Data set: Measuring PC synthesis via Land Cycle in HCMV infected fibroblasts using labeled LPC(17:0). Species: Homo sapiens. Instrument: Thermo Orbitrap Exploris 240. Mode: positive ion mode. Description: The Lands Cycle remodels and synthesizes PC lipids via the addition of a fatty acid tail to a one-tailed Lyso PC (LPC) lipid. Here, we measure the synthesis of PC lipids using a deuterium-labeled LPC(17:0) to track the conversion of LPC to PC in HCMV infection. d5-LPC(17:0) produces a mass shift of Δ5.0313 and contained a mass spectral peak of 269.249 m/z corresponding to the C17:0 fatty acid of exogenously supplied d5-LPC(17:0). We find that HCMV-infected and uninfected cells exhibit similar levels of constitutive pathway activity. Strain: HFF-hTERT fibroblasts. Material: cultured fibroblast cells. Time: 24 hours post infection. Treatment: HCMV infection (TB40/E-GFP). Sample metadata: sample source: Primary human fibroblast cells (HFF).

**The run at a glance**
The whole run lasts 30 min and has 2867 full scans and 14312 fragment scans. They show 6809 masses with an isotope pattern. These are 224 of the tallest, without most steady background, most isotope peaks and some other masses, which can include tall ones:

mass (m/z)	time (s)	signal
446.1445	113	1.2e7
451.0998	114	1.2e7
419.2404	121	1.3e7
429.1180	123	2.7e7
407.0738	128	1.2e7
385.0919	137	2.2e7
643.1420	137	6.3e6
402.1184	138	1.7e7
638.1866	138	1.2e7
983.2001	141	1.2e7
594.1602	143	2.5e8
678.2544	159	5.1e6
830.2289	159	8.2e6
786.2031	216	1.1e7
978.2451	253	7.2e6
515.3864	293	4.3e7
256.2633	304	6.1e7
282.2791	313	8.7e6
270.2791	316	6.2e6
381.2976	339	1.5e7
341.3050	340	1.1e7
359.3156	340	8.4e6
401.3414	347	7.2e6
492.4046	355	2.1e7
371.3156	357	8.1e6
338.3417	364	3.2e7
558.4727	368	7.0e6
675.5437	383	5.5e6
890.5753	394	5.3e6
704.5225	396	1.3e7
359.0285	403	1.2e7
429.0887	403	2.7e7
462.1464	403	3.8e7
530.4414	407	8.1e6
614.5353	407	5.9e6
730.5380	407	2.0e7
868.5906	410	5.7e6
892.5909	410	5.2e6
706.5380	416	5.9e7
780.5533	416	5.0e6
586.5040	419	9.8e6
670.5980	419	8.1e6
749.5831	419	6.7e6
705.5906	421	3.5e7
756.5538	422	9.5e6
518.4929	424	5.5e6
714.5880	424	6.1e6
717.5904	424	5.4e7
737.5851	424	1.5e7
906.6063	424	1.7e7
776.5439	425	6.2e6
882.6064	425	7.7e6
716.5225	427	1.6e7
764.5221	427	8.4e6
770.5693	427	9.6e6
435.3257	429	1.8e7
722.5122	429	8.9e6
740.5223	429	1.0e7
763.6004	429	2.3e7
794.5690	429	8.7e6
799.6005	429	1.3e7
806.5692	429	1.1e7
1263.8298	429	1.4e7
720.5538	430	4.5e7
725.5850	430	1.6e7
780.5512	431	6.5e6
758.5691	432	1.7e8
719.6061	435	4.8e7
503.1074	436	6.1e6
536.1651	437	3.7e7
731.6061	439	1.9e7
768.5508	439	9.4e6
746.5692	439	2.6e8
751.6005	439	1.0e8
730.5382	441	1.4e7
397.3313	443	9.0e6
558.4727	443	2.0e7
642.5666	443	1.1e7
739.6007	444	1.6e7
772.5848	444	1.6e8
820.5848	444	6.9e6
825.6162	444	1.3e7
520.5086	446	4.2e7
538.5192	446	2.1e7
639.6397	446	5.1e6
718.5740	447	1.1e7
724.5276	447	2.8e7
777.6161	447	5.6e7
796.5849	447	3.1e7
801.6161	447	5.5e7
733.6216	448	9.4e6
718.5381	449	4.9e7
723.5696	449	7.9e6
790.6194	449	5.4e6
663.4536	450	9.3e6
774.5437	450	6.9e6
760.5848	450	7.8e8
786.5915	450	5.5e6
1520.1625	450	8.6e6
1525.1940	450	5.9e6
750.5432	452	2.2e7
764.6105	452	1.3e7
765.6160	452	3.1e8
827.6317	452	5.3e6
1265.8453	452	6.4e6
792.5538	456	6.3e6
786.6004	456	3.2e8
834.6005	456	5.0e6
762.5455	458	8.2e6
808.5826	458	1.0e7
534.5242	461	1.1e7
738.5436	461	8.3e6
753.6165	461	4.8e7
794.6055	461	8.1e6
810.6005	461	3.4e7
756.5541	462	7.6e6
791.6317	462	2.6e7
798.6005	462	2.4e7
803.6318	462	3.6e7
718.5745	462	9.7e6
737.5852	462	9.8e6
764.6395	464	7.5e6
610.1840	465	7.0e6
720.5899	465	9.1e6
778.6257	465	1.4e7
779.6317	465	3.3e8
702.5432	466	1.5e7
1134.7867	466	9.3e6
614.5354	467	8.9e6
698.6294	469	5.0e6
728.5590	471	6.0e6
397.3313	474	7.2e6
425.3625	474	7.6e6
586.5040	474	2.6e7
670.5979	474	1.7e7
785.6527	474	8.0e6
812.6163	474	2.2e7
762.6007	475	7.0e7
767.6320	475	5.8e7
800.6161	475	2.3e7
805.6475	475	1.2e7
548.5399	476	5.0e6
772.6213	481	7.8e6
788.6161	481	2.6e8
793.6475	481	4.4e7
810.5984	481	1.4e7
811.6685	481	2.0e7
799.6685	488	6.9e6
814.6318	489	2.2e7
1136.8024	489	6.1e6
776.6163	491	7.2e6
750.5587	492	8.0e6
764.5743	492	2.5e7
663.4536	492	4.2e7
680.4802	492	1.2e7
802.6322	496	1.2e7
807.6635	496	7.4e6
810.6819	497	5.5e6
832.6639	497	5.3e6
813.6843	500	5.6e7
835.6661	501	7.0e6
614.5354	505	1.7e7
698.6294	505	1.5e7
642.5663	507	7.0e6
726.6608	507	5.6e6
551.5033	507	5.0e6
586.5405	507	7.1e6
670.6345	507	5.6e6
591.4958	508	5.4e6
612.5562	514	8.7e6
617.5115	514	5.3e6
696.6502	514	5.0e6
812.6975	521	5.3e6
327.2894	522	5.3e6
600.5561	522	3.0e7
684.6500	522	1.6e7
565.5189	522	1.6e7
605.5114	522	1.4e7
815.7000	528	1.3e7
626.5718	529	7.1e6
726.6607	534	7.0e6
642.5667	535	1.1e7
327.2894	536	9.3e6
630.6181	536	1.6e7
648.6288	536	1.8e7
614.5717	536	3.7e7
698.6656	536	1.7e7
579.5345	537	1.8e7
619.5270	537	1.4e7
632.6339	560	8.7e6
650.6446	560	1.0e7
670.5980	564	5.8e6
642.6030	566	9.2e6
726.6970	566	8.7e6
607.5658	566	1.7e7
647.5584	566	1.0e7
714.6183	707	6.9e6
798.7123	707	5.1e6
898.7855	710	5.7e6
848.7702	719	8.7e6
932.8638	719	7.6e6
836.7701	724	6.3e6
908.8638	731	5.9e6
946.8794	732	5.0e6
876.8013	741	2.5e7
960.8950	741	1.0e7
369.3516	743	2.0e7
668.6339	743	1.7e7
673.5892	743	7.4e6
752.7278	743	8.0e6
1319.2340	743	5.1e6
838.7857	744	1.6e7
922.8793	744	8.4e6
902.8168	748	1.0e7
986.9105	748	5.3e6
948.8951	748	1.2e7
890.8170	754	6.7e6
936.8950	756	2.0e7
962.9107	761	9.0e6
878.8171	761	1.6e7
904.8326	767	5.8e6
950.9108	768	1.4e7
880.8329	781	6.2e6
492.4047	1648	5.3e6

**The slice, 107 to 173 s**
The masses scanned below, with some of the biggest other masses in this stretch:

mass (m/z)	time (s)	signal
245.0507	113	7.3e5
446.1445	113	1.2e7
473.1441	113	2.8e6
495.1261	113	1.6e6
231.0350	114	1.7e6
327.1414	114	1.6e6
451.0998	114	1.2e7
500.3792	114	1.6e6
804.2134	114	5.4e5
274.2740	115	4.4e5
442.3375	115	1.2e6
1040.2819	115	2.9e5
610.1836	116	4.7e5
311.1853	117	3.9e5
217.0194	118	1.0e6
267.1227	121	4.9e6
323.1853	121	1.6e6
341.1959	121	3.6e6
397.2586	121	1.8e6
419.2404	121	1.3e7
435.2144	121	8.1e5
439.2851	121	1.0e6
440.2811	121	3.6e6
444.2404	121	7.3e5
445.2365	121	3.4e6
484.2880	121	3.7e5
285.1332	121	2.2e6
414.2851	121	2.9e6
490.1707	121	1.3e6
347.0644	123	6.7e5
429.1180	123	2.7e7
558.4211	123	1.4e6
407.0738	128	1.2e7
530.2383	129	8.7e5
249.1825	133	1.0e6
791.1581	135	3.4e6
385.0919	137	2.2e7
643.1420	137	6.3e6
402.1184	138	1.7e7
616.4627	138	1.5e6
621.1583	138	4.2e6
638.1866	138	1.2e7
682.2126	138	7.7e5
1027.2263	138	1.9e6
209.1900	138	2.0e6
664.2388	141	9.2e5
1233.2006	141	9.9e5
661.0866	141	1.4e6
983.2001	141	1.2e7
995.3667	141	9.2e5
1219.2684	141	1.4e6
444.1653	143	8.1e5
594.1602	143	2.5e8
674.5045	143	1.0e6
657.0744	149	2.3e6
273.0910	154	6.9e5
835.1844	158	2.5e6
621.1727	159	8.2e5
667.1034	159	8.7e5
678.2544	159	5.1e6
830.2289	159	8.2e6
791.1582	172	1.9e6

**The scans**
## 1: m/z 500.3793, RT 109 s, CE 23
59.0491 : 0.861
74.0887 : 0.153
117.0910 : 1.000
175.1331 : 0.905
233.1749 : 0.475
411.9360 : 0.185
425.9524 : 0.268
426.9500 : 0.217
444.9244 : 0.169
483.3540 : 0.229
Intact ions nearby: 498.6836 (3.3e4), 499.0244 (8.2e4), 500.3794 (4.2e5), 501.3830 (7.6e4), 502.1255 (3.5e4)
C24H50O9, seen as [M+NH4]+; assigned to PPG (8), CC(O)COC(C)COC(C)COC(C)COC(C)COC(C)COC(C)COC(C)CO. (p = 0.91). Class: Organooxygen compounds.
Peak assignments:
483.3540 = C24H51O9+ (loss of NH3)
233.1749 = C12H25O4+
175.1331 = C9H19O3+
117.0910 = C6H13O2+
59.0491 = C3H7O+
Structure candidates for C24H50O9 [M+NH4]+, most likely first:
PPG (8), CC(O)COC(C)COC(C)COC(C)COC(C)COC(C)COC(C)COC(C)CO: 0.91
other: 0.09

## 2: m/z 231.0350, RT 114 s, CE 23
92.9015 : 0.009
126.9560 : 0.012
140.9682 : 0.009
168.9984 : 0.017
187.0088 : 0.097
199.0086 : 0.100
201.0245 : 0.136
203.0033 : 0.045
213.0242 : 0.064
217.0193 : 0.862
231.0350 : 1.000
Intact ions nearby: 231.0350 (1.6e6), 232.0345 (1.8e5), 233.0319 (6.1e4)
Likely metal adduct ion. (p = 0.51)

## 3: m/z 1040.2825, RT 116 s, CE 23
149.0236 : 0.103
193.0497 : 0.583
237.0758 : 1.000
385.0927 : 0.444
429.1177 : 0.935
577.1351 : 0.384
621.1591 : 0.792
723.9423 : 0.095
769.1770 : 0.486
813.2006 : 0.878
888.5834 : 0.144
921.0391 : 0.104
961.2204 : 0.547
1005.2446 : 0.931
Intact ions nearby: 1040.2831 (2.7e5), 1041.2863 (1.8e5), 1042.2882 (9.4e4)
Ion C52H50NO22+, likely [M+NH4]+ of C52H46O22; structure open. (p = 0.74).
Peak assignments:
1005.2446 = C52H45O21+ (loss of H2O + NH3)
961.2204 = C50H41O20+
813.2006 = C42H37O17+
769.1770 = C40H33O16+
621.1591 = C32H29O13+
577.1351 = C30H25O12+
429.1177 = C22H21O9+
385.0927 = C20H17O8+
237.0758 = C12H13O5+
193.0497 = C10H9O4+
149.0236 = C8H5O3+

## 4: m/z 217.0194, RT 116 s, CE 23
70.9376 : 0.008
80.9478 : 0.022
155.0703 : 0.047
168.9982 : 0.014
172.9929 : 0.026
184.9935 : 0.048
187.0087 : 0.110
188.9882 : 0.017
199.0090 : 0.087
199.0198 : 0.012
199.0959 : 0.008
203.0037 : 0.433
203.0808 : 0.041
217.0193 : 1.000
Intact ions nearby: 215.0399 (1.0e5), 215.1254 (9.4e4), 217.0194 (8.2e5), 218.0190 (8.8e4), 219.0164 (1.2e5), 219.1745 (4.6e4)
Formula candidates: C8H10ClN2OS+ 0.73; C7H10N2O2PS+ 0.27. The first would be C8H9ClN2OS as [M+H]+. Assuming C8H10ClN2OS+: assigned product ions: 203.0037 C7H8ClN2OS+, 199.0090 C8H8ClN2S+, 187.0087 C7H8ClN2S+, 184.9935 C7H6ClN2S+, 172.9929 C6H6ClN2S+. Precursor loses H2O to 199.0090, CH2O to 187.0087, CH4O to 184.9935.

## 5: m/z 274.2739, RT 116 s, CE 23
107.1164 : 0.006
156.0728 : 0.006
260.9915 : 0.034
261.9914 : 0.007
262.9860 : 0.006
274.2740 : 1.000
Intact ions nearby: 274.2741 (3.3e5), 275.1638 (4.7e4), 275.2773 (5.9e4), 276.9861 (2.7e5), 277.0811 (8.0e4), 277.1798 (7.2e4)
Tentative composition C16H36NO2+.

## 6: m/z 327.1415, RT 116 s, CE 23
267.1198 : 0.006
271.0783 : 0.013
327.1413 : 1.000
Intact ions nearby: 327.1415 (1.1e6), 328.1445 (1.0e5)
Tentative composition C14H24NaO7+. (p = 0.84).
Peak assignments:
327.1413 = C14H24NaO7+ precursor
271.0783 = C10H16NaO7+ (loss of C4H8)
267.1198 = C12H20NaO5+ (loss of C2H4O2)

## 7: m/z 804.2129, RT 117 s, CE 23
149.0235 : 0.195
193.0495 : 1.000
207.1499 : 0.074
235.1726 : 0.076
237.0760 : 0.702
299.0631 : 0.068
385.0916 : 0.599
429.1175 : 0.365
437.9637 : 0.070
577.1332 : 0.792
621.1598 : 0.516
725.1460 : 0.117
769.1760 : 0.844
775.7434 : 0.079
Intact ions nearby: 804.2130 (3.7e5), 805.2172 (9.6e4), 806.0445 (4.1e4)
Ion C40H38NO17+, likely [M+NH4]+ of C40H34O17; structure open. (p = 0.83).
Peak assignments:
769.1760 = C40H33O16+ (loss of H2O + NH3)
621.1598 = C32H29O13+
577.1332 = C30H25O12+
429.1175 = C22H21O9+
385.0916 = C20H17O8+
237.0760 = C12H13O5+
193.0495 = C10H9O4+
149.0235 = C8H5O3+
Structure candidates for C40H34O17 [M+NH4]+, most likely first:
O=C(O)c1ccc(C(=O)OCCOC(=O)c2ccc(C(=O)OCCOC(=O)c3ccc(C(=O)OCCOC(=O)c4ccc(C(=O)OCCO)cc4)cc3)cc2)cc1: 0.45
other: 0.55

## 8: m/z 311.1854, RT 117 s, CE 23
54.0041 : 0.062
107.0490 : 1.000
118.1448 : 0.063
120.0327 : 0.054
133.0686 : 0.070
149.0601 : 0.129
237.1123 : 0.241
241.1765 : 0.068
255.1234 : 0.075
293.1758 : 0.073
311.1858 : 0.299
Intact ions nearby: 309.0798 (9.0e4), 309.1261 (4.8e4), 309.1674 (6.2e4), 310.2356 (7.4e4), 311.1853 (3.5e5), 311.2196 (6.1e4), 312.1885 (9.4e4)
Tentative composition C17H27O5+. This ion alone may not settle the call. (p = 0.82).
Peak assignments:
311.1858 = C17H27O5+ precursor
255.1234 = C13H19O5+ (loss of C4H8)
237.1123 = C13H17O4+ (loss of C4H10O)
149.0601 = C9H9O2+
107.0490 = C7H7O+

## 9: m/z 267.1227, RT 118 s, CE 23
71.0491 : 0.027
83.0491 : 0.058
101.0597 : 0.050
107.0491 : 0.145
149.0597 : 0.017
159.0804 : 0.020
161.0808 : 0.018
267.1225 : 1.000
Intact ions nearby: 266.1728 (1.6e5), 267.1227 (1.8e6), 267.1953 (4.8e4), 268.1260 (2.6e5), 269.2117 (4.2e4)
Ion formula C14H19O5+; adduct and structure open. (p = 0.99).
Peak assignments:
267.1225 = C14H19O5+ precursor
161.0808 = C7H13O4+
159.0804 = C11H11O+
149.0597 = C9H9O2+
107.0491 = C7H7O+
101.0597 = C5H9O2+
83.0491 = C5H7O+
71.0491 = C4H7O+

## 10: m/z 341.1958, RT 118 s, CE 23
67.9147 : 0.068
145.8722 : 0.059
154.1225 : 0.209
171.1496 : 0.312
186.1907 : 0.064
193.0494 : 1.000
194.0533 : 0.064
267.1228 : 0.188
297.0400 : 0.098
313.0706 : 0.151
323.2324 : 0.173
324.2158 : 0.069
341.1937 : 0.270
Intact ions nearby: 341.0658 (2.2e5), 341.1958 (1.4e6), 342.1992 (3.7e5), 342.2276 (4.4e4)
Tentative composition C18H29O6+. This ion alone may not settle the call.

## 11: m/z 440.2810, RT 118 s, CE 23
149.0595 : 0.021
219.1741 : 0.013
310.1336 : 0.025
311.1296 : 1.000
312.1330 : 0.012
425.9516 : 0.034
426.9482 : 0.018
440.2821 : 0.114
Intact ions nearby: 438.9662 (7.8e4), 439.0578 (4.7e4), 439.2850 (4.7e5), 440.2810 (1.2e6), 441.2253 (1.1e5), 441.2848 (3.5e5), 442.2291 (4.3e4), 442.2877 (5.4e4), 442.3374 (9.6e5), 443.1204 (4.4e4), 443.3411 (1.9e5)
Not annotated.

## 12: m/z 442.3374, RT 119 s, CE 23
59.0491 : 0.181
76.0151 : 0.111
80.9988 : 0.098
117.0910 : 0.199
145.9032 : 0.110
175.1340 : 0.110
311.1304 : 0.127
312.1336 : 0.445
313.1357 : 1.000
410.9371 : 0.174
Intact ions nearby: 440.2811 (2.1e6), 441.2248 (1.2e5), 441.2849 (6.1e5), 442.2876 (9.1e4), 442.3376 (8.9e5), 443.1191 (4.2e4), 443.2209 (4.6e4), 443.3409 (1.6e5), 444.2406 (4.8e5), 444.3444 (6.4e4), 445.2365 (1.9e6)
Tentative composition C21H48NO8+. Much of the strong signal is not assigned to this ion.

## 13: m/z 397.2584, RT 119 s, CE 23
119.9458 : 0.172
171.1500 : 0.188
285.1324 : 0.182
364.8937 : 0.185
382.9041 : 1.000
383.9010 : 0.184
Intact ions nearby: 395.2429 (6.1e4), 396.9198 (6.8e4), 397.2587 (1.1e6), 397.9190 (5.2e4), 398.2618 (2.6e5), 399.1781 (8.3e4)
Tentative composition C22H37O6+. This ion alone may not settle the call.

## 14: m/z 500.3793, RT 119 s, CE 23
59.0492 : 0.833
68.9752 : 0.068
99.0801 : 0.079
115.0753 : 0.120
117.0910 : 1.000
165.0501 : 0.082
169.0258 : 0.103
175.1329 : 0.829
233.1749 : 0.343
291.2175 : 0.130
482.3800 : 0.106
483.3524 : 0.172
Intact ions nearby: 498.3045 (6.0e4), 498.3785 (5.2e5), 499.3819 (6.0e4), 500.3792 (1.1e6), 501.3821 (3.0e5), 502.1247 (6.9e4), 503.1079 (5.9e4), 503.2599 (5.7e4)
[M+NH4]+ of C24H50O9; best candidate, uncertain: PPG (8), CC(O)COC(C)COC(C)COC(C)COC(C)COC(C)COC(C)COC(C)CO. (p = 0.69). Class: Organooxygen compounds.
Peak assignments:
483.3524 = C24H51O9+ (loss of NH3)
233.1749 = C12H25O4+
175.1329 = C9H19O3+
117.0910 = C6H13O2+
115.0753 = C6H11O2+
99.0801 = C6H11O+
59.0492 = C3H7O+
Structure candidates for C24H50O9 [M+NH4]+, most likely first:
PPG (8), CC(O)COC(C)COC(C)COC(C)COC(C)COC(C)COC(C)COC(C)CO: 0.69
CC(O)COC(C)COC(C)COC(C)COCC(C)OCC(C)OCC(C)OCC(C)O: 0.06
other: 0.25

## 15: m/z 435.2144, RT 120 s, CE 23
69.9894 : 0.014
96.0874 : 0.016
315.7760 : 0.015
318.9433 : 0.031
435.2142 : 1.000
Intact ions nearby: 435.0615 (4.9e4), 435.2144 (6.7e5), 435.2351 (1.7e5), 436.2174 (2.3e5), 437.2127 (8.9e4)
Appears at about the same time as scan 13, and together they fit one molecule, C22H36O6, as [M+H]+ there and [M+K]+ here. The ion is then C22H36KO6+.

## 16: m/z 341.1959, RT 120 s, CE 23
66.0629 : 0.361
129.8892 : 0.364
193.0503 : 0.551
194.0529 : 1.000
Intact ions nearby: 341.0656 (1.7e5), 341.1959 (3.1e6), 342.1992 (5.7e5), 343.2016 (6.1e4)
Tentative composition C18H29O6+. This ion alone may not settle the call. Much of the strong signal is not assigned to this ion.

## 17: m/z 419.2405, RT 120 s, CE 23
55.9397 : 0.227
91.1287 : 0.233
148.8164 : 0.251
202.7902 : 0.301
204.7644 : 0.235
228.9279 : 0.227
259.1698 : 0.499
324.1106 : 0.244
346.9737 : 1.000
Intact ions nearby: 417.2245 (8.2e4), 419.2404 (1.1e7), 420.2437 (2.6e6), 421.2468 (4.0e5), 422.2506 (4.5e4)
Comes out with scan 13, and together they fit one molecule, C22H36O6, as [M+H]+ there and [M+Na]+ here. So this ion is probably C22H36NaO6+.

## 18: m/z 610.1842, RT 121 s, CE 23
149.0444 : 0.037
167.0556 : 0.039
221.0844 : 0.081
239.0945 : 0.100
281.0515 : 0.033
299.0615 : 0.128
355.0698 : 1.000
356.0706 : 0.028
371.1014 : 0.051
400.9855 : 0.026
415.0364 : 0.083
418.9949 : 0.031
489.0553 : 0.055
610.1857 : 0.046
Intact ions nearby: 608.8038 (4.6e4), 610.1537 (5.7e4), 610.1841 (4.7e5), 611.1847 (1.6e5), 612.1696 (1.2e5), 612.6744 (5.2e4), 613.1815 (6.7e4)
Likely siloxane background ion. (p = 0.95)

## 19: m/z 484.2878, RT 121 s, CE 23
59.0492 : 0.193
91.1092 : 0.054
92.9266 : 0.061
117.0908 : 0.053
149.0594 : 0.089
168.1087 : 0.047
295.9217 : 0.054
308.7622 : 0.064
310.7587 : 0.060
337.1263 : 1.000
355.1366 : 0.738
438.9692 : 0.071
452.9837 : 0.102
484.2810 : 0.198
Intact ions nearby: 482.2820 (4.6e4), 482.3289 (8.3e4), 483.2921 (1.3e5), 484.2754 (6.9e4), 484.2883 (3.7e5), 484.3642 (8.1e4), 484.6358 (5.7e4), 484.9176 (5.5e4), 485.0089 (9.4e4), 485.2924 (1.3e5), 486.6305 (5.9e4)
No annotation.

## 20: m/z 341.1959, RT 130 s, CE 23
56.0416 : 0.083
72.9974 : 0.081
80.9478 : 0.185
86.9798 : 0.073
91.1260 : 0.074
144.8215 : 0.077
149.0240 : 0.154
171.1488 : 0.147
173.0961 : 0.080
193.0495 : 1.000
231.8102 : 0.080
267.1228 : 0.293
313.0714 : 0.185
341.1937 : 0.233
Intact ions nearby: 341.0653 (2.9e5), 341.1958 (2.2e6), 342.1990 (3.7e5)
Tentative composition C18H29O6+. This ion alone may not settle the call.

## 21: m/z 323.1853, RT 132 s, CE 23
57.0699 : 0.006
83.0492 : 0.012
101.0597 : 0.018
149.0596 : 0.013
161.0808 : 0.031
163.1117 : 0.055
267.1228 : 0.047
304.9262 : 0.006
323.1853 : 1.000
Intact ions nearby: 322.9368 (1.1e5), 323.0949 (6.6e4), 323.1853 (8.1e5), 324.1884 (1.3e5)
Tentative composition C18H27O5+. (p = 0.81).
Peak assignments:
323.1853 = C18H27O5+ precursor
267.1228 = C14H19O5+ (loss of C4H8)
163.1117 = C11H15O+
161.0808 = C7H13O4+
149.0596 = C9H9O2+
101.0597 = C5H9O2+
83.0492 = C5H7O+
57.0699 = C4H9+

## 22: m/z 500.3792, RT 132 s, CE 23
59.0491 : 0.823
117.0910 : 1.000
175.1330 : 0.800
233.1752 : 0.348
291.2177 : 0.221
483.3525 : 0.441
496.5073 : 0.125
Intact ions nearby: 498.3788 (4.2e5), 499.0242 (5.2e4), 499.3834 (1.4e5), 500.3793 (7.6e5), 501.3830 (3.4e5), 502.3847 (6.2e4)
C24H50O9, seen as [M+NH4]+; assigned to PPG (8), CC(O)COC(C)COC(C)COC(C)COC(C)COC(C)COC(C)COC(C)CO. (p = 0.93).
Peak assignments:
483.3525 = C24H51O9+ (loss of NH3)
233.1752 = C12H25O4+
175.1330 = C9H19O3+
117.0910 = C6H13O2+
59.0491 = C3H7O+
Structure candidates for C24H50O9 [M+NH4]+, most likely first:
PPG (8), CC(O)COC(C)COC(C)COC(C)COC(C)COC(C)COC(C)COC(C)CO: 0.93
other: 0.07

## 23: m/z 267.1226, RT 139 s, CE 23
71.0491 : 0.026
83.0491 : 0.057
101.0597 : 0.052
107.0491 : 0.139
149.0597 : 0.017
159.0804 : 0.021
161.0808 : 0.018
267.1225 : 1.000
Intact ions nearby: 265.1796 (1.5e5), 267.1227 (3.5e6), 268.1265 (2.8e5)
This mass peaks at the same time as that of scan 10, whose fragments include this mass, so it may be a piece formed before the scan. From this scan alone: Ion formula C14H19O5+; adduct and structure open. (p = 0.99).
Peak assignments:
267.1225 = C14H19O5+ precursor
161.0808 = C7H13O4+
159.0804 = C11H11O+
149.0597 = C9H9O2+
107.0491 = C7H7O+
101.0597 = C5H9O2+
83.0491 = C5H7O+
71.0491 = C4H7O+

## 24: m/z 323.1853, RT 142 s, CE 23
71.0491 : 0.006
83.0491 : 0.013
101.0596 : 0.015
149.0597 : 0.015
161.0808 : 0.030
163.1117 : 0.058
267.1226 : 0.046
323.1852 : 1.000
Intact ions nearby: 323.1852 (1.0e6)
Tentative composition C18H27O5+. (p = 0.60).
Peak assignments:
323.1852 = C18H27O5+ precursor
267.1226 = C14H19O5+ (loss of C4H8)
163.1117 = C11H15O+
161.0808 = C7H13O4+
149.0597 = C9H9O2+
101.0596 = C5H9O2+
83.0491 = C5H7O+
71.0491 = C4H7O+
Structure candidates for C18H26O5 [M+H]+, most likely first:
CC(C)(C)c1cc(CCC(=O)OCC2(CO)COC2)ccc1O (in silico): 0.14
other: 0.86

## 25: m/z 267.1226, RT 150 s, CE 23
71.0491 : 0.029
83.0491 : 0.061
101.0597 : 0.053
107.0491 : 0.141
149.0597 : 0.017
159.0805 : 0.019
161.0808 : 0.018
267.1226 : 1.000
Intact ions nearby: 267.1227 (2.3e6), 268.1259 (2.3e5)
This mass peaks at the same time as that of scan 10, which has this ion among its fragments, so it may be a piece formed before the scan. Without that clue: Ion formula C14H19O5+; adduct and structure open. (p = 0.99).
Peak assignments:
267.1226 = C14H19O5+ precursor
161.0808 = C7H13O4+
159.0805 = C11H11O+
149.0597 = C9H9O2+
107.0491 = C7H7O+
101.0597 = C5H9O2+
83.0491 = C5H7O+
71.0491 = C4H7O+

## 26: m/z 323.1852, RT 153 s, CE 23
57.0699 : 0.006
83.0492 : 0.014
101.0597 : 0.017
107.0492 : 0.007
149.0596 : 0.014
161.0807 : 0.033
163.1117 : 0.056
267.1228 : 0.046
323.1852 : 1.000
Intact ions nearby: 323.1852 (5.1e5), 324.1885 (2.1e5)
Tentative composition C18H27O5+. (p = 0.81).
Peak assignments:
323.1852 = C18H27O5+ precursor
267.1228 = C14H19O5+ (loss of C4H8)
163.1117 = C11H15O+
161.0807 = C7H13O4+
149.0596 = C9H9O2+
107.0492 = C7H7O+
101.0597 = C5H9O2+
83.0492 = C5H7O+
57.0699 = C4H9+

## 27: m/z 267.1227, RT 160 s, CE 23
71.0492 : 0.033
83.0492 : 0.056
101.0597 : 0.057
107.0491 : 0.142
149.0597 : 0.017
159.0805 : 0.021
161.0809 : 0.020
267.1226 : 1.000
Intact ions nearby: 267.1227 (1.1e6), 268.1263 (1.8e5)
This mass peaks at the same time as that of scan 10, whose fragments include this mass, so it may be a piece formed before the scan. Without that clue: Ion formula C14H19O5+; adduct and structure open. (p = 0.99).
Peak assignments:
267.1226 = C14H19O5+ precursor
161.0809 = C7H13O4+
159.0805 = C11H11O+
149.0597 = C9H9O2+
107.0491 = C7H7O+
101.0597 = C5H9O2+
83.0492 = C5H7O+
71.0492 = C4H7O+

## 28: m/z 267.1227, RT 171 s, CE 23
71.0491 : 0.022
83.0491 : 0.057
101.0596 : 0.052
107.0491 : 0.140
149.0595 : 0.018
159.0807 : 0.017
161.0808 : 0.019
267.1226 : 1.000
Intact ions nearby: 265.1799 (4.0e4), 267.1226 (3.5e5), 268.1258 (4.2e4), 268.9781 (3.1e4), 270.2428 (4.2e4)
This mass peaks at the same time as that of scan 10, whose fragments include this mass, so it may be a piece broken off in the ion source. From this scan alone: Ion formula C14H19O5+; adduct and structure open. (p = 0.99).
Peak assignments:
267.1226 = C14H19O5+ precursor
161.0808 = C7H13O4+
159.0807 = C11H11O+
149.0595 = C9H9O2+
107.0491 = C7H7O+
101.0596 = C5H9O2+
83.0491 = C5H7O+
71.0491 = C4H7O+

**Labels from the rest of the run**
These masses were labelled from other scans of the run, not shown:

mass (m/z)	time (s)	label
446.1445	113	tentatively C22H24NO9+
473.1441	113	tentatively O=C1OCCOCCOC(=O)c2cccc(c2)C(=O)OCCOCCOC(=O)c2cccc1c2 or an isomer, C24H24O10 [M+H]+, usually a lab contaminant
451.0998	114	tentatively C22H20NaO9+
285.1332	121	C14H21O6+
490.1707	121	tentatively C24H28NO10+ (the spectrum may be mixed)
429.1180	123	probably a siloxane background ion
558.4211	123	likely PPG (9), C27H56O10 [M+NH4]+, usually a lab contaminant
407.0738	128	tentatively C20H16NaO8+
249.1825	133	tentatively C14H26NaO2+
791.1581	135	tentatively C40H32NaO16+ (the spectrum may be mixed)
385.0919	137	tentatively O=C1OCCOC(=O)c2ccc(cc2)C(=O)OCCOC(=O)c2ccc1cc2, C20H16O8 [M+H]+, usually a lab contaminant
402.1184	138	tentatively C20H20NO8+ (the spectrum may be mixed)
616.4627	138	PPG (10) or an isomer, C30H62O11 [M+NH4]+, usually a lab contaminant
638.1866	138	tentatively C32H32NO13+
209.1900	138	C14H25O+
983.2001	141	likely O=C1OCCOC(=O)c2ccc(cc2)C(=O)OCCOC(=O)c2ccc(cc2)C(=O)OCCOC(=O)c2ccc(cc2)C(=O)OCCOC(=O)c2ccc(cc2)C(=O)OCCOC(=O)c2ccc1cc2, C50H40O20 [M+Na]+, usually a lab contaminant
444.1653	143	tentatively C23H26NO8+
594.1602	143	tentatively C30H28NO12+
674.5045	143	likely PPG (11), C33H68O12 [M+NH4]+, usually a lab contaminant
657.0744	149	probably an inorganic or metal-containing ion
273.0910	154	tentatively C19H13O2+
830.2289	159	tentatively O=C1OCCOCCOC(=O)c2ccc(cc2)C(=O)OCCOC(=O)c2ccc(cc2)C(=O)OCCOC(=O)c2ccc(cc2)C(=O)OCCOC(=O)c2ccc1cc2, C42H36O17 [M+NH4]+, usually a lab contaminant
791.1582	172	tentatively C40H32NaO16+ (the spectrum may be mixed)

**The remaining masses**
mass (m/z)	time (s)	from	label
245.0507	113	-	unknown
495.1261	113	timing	probably [M+Na]+ of the molecule that gives 473.1441 (C24H24O10), usually a lab contaminant
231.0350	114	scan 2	probably a metal adduct ion
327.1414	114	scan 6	tentatively C14H24NaO7+
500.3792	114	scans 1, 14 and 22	PPG (8), C24H50O9 [M+NH4]+, usually a lab contaminant
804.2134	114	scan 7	probably C40H34O17 [M+NH4]+
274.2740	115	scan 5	tentatively C16H36NO2+
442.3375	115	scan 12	tentatively C21H48NO8+ (the spectrum may be mixed)
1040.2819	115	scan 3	probably C52H46O22 [M+NH4]+
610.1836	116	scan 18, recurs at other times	probably a siloxane background ion (perhaps background, or a peak's tail)
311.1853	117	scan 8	tentatively C17H27O5+
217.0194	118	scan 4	unknown
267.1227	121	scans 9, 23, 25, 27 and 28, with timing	C14H19O5+, probably an in-source fragment of the molecule that gives 341.1959 (tentatively C18H29O6+)
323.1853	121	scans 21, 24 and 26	tentatively C18H27O5+
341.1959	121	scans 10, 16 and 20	tentatively C18H29O6+
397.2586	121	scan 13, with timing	probably [M+H]+ of the molecule that gives 419.2404 (tentatively C22H36O6)
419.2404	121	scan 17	tentatively C22H36NaO6+ (the spectrum may be mixed), which with 397.2586, 414.2851 and 435.2144 fits [M+Na]+ of C22H36O6
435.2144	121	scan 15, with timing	probably [M+K]+ of the molecule that gives 419.2404 (tentatively C22H36O6)
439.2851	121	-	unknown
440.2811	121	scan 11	unknown
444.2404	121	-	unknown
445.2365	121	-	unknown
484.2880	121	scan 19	unknown
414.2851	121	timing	probably [M+NH4]+ of the molecule that gives 419.2404 (tentatively C22H36O6)
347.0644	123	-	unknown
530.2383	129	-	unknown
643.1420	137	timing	probably [M+Na]+ of the molecule that gives 638.1866 (tentatively C32H28O13)
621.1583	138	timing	probably [M+H]+ of the molecule that gives 638.1866 (tentatively C32H28O13)
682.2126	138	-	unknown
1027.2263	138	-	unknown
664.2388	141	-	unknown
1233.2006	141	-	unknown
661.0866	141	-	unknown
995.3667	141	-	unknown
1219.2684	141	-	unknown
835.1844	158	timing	probably [M+Na]+ of the molecule that gives 830.2289 (C42H36O17), usually a lab contaminant
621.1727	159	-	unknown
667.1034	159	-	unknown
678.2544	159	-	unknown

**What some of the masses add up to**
- At 113 s, 2 masses probably come from one molecule, tentatively O=C1OCCOCCOC(=O)c2cccc(c2)C(=O)OCCOCCOC(=O)c2cccc1c2 or an isomer (C24H24O10), usually a lab contaminant: 473.1441 [M+H]+ and 495.1261 [M+Na]+.
- At 121 s, 4 masses probably come from one molecule, C22H36O6: 419.2404 [M+Na]+, 397.2586 [M+H]+, 414.2851 [M+NH4]+ and 435.2144 [M+K]+.
- At 138 s, 3 masses probably come from one molecule, C32H28O13: 638.1866 [M+NH4]+, 621.1583 [M+H]+ and 643.1420 [M+Na]+.
- At 159 s, 2 masses probably come from one molecule, tentatively O=C1OCCOCCOC(=O)c2ccc(cc2)C(=O)OCCOC(=O)c2ccc(cc2)C(=O)OCCOC(=O)c2ccc(cc2)C(=O)OCCOC(=O)c2ccc1cc2 (C42H36O17), usually a lab contaminant: 830.2289 [M+NH4]+ and 835.1844 [M+Na]+.